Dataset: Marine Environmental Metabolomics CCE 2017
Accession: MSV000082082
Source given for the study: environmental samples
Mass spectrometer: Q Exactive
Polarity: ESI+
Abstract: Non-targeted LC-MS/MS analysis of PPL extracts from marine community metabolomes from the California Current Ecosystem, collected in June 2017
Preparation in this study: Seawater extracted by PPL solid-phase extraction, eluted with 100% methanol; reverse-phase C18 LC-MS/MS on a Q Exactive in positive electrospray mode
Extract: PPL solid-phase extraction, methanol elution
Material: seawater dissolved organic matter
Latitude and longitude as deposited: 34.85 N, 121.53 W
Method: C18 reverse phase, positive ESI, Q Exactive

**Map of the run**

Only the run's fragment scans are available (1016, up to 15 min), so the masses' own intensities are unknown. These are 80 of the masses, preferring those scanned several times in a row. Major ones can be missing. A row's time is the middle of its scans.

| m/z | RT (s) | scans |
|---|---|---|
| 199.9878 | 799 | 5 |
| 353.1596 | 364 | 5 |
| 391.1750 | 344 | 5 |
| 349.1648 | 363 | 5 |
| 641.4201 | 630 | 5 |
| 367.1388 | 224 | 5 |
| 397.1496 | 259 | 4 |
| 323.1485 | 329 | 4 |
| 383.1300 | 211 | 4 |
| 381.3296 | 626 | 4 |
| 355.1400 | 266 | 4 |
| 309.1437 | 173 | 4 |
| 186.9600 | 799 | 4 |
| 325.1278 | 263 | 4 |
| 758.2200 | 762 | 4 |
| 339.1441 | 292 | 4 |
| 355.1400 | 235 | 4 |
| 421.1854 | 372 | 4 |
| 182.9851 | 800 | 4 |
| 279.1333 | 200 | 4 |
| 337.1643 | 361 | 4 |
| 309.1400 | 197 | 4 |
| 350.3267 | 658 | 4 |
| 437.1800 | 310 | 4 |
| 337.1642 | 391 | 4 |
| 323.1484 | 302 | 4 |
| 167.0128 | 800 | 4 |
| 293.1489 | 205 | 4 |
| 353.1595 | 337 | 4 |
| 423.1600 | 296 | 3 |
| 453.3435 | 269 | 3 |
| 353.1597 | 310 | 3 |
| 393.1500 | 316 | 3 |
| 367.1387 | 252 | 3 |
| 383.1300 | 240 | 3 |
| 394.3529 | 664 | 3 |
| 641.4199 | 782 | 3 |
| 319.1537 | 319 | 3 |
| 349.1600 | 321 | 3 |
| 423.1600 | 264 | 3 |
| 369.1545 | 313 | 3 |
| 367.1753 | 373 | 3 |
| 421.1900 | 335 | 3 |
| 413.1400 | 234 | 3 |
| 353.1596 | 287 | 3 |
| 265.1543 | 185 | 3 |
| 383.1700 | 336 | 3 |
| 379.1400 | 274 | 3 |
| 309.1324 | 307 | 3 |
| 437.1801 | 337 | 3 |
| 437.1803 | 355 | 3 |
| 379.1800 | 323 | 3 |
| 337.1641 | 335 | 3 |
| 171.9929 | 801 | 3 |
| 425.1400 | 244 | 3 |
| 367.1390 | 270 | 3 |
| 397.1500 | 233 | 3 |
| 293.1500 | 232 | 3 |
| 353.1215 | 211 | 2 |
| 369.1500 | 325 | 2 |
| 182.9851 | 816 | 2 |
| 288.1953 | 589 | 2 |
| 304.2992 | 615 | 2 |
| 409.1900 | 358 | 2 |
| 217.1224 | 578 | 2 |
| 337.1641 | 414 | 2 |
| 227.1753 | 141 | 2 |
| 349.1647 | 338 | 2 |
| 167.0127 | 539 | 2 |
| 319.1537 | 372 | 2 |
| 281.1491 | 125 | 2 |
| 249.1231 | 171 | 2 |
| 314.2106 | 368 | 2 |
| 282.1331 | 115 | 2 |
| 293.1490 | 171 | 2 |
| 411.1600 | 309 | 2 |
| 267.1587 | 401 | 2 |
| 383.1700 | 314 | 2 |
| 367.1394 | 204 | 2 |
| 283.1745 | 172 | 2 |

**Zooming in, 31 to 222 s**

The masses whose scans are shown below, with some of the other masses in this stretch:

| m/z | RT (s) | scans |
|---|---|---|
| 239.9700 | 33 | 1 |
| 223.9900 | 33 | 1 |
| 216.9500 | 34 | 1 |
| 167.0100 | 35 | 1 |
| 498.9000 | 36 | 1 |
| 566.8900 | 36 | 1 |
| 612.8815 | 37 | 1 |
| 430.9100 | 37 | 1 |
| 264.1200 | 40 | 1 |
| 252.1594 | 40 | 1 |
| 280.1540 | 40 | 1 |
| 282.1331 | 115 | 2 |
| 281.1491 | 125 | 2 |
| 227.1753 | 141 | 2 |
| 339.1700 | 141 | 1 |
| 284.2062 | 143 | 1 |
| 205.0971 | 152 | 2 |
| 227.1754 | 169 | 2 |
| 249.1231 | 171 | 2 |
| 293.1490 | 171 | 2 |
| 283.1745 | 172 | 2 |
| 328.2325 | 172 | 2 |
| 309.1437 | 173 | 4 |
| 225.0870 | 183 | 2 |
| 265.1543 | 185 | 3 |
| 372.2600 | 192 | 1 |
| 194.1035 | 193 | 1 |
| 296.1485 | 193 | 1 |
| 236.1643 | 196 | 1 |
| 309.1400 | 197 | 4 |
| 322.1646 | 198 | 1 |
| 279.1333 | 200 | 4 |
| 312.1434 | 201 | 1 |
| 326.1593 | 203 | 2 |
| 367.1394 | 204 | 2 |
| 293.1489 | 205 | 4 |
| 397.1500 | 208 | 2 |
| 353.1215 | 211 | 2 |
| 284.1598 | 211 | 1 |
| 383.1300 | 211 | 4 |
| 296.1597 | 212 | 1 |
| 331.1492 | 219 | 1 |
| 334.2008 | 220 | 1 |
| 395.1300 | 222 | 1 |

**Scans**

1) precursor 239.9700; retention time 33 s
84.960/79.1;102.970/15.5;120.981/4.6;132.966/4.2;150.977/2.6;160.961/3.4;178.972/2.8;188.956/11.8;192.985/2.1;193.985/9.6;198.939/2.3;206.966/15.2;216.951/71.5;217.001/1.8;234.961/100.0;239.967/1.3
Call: Reads as inorganic or metal-containing ion. Estimated probability 0.80.

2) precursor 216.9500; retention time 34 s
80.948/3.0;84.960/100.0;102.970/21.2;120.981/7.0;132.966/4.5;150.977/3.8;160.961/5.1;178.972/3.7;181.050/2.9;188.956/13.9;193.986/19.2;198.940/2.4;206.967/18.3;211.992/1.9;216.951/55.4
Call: Reads as inorganic or metal-containing ion. Estimated probability 0.80.

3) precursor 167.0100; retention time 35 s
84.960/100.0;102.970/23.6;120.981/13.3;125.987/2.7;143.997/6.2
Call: Likely calcium adduct ion: CaC3H8N2O2Na+. Estimated probability 0.86.

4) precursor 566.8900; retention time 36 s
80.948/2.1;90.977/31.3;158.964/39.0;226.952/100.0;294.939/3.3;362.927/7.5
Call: Reads as salt cluster ion. Estimated probability 0.80.

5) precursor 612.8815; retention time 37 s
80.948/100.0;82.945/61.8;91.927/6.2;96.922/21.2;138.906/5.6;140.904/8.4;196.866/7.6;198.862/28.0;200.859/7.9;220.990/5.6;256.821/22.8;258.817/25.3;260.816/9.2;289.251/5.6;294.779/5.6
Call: Reads as inorganic or metal-containing ion. Estimated probability 0.80.

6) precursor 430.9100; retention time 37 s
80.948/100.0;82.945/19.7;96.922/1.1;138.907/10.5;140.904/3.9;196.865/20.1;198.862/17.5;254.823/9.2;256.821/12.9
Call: Reads as salt cluster ion. Estimated probability 0.80.

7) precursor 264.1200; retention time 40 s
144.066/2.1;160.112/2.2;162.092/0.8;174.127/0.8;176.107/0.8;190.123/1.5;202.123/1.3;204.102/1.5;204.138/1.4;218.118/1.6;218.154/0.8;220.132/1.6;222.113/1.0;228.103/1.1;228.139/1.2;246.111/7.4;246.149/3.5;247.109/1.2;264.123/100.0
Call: Likely formula C14H17NO4 ([M+H]+, ion C14H18NO4+). Estimated probability 0.71.
Peak formulas, by exact mass:
144.066 = C6H10NO3+
160.112 = C11H14N+
162.092 = C10H12NO+
174.127 = C12H16N+ loss of C2H2O4
176.107 = C11H14NO+ loss of C3H4O3
190.123 = C12H16NO+ loss of C2H2O3
202.123 = C13H16NO+ loss of CH2O3
204.102 = C12H14NO2+ loss of C2H4O2
218.118 = C13H16NO2+ loss of CH2O2
222.113 = C12H16NO3+ loss of C2H2O
228.103 = C14H14NO2+ loss of 2 H2O
264.123 = C14H18NO4+ (precursor)

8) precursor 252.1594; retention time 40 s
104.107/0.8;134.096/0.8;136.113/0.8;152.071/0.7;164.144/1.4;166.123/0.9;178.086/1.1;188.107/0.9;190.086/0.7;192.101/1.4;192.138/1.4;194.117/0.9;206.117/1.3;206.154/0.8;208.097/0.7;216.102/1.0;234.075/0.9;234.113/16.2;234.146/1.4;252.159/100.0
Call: Ion formula probably C14H22NO3+.

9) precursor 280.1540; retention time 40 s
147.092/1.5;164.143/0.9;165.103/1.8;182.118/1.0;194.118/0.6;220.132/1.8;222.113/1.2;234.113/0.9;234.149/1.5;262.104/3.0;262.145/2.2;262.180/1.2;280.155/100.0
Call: Ion formula C15H22NO4+; adduct and structure open. This scan alone may not settle the call.

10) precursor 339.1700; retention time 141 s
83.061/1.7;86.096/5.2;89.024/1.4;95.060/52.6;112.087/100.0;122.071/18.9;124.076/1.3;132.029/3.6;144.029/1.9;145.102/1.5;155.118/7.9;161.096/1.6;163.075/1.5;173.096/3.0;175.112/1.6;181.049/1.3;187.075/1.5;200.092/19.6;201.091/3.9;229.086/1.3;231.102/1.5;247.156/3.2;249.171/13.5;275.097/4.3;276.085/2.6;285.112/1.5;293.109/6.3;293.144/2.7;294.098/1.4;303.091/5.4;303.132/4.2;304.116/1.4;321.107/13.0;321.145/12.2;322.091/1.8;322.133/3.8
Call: Fragments with one fitting formula: 155.118 C8H15N2O+, 122.071 C6H8N3+, 112.087 C5H10N3+, 95.060 C5H7N2+, 86.096 C5H12N+.

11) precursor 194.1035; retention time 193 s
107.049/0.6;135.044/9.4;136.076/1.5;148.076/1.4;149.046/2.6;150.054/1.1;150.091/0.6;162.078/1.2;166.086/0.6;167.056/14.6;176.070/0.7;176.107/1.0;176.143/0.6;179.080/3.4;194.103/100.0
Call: Reads as siloxane background ion. Estimated probability 0.95.

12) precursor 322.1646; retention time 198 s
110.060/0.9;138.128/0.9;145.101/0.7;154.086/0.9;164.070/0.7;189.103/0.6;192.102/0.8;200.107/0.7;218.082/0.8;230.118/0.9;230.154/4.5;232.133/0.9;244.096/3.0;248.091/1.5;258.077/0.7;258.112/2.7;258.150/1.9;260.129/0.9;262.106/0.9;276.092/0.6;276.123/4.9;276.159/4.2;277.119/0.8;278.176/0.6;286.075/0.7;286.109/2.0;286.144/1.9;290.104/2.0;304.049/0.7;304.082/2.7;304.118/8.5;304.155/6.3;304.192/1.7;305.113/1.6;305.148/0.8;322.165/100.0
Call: Likely formula C17H23NO5 ([M+H]+, ion C17H24NO5+). Estimated probability 0.88.
Peak formulas, by exact mass:
110.060 = C6H8NO+
138.128 = C9H16N+
154.086 = C8H12NO2+
164.070 = C9H10NO2+
192.102 = C11H14NO2+
200.107 = C13H14NO+
218.082 = C12H12NO3+
230.118 = C14H16NO2+ loss of C3H8O3
230.154 = C15H20NO+ loss of C2H4O4
232.133 = C14H18NO2+ loss of C3H6O3
244.096 = C14H14NO3+
248.091 = C13H14NO4+ loss of C4H10O
258.112 = C15H16NO3+
258.150 = C16H20NO2+ loss of CH2O2 + H2O
260.129 = C15H18NO3+ loss of C2H6O2
276.123 = C15H18NO4+ loss of C2H6O
276.159 = C16H22NO3+ loss of CH2O2
278.176 = C16H24NO3+ loss of CO2
286.144 = C17H20NO3+ loss of 2 H2O
304.155 = C17H22NO4+ loss of H2O
322.165 = C17H24NO5+ (precursor)

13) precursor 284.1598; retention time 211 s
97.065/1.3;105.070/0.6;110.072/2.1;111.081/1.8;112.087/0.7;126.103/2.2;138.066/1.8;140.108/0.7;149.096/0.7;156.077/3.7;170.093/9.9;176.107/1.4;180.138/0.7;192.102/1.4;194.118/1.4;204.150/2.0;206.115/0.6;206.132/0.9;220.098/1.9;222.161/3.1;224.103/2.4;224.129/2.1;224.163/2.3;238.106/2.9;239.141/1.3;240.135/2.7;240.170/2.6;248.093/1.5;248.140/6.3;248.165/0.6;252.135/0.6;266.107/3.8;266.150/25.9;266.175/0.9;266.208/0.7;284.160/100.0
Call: Ion formula probably C13H22N3O4+. Estimated probability 0.85.
Peak formulas, by exact mass:
97.065 = C6H9O+
110.072 = C5H8N3+
111.081 = C7H11O+
126.103 = C6H12N3+
138.066 = C6H8N3O+
156.077 = C6H10N3O2+
170.093 = C7H12N3O2+
176.107 = C11H14NO+
192.102 = C11H14NO2+ loss of C2H8N2O2
194.118 = C11H16NO2+ loss of C2H6N2O2
204.150 = C12H18N3+ loss of CH4O4
224.103 = C10H14N3O3+ loss of C3H8O
224.129 = C12H18NO3+ loss of CH4N2O
240.135 = C11H18N3O3+ loss of C2H4O
248.140 = C13H18N3O2+ loss of 2 H2O
266.150 = C13H20N3O3+ loss of H2O
284.160 = C13H22N3O4+ (precursor)

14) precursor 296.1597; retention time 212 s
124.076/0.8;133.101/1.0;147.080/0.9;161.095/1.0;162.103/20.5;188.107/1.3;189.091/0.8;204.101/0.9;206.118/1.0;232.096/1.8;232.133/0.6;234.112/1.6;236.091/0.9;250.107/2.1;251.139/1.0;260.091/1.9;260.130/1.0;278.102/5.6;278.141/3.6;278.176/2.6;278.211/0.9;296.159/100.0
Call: Fragments with one fitting formula: 162.103 C9H12N3+, 133.101 C10H13+.

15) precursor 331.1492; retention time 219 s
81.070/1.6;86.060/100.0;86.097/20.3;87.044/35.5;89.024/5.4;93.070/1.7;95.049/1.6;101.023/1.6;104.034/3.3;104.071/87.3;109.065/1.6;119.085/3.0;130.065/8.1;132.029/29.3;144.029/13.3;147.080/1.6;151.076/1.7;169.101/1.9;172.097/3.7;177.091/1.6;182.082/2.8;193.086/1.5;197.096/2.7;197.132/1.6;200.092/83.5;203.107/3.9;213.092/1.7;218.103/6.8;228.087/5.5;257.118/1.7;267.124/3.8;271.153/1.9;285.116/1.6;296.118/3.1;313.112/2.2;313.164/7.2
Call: Likely formula C14H22N2O7 ([M+H]+, ion C14H23N2O7+). Estimated probability 0.88. Likely class: Carboxylic acids and derivatives.
Candidates for C14H22N2O7 [M+H]+, with the chance of each:
CC(C)CC(NC(=O)C1OC1C(=O)O)C(=O)NCCCC(=O)O (in silico) 0.10
CCC(C)C(NC(=O)C1OC1C(=O)O)C(=O)NCCCC(=O)O (in silico) 0.05
none of these 0.85
Peak formulas, by exact mass:
86.060 = C4H8NO+
86.097 = C5H12N+
87.044 = C4H7O2+
89.024 = C3H5O3+
104.071 = C4H10NO2+
130.065 = C9H8N+
132.029 = C4H6NO4+
144.029 = C5H6NO4+
200.092 = C9H14NO4+
218.103 = C9H16NO5+
228.087 = C10H14NO5+

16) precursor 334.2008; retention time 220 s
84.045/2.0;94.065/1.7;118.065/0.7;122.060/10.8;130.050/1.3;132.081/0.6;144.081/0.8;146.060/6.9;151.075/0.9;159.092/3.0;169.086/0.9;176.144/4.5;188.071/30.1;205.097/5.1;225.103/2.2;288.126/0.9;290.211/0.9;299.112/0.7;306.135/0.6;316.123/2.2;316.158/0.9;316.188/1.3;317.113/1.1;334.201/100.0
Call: Ion formula probably C19H28NO4+. This scan alone may not settle the call. Estimated probability 0.74.
Peak formulas, by exact mass:
84.045 = C4H6NO+
94.065 = C6H8N+
122.060 = C7H8NO+
130.050 = C5H8NO3+
146.060 = C9H8NO+
176.144 = C12H18N+
188.071 = C11H10NO2+
334.201 = C19H28NO4+ (precursor)

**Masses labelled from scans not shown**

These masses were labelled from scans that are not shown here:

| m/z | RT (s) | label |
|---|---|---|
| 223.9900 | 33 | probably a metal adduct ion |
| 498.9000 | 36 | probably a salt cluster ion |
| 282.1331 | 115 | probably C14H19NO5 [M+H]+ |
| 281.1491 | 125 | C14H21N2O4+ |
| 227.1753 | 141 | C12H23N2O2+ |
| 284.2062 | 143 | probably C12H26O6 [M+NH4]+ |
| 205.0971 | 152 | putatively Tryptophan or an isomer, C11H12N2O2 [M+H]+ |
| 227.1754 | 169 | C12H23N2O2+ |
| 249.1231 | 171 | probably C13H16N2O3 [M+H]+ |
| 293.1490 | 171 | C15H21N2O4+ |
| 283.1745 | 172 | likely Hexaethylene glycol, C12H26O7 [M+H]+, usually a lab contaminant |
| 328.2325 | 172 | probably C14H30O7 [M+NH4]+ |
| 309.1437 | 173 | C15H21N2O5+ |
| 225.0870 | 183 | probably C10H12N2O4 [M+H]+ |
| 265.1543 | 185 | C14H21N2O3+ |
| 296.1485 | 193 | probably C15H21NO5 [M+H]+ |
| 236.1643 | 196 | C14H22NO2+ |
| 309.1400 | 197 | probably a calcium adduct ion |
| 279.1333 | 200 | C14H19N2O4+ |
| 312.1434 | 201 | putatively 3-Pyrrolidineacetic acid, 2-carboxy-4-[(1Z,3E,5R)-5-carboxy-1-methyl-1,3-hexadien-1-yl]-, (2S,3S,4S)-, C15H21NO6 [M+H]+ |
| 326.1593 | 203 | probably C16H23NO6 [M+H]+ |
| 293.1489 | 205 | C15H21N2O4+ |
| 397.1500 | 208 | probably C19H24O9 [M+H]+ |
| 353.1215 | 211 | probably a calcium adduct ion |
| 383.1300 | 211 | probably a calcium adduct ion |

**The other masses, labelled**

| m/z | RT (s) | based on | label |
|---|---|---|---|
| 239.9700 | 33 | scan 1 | probably an inorganic or metal-containing ion |
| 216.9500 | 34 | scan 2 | probably an inorganic or metal-containing ion |
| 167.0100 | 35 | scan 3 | probably a calcium adduct ion |
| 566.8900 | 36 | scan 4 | probably a salt cluster ion |
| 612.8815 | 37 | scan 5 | probably an inorganic or metal-containing ion |
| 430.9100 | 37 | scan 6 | probably a salt cluster ion |
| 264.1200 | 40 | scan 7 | probably C14H17NO4 [M+H]+ |
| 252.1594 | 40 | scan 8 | tentatively C14H22NO3+ |
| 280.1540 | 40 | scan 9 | probably C15H22NO4+ |
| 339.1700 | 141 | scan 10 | unlabelled |
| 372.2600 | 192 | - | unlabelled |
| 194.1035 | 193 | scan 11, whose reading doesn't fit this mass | unlabelled |
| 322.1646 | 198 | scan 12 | probably C17H23NO5 [M+H]+ |
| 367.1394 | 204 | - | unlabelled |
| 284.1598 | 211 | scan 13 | tentatively C13H22N3O4+ |
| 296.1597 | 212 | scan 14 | unlabelled |
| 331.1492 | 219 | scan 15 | probably C14H22N2O7 [M+H]+ |
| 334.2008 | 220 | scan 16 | tentatively C19H28NO4+ |
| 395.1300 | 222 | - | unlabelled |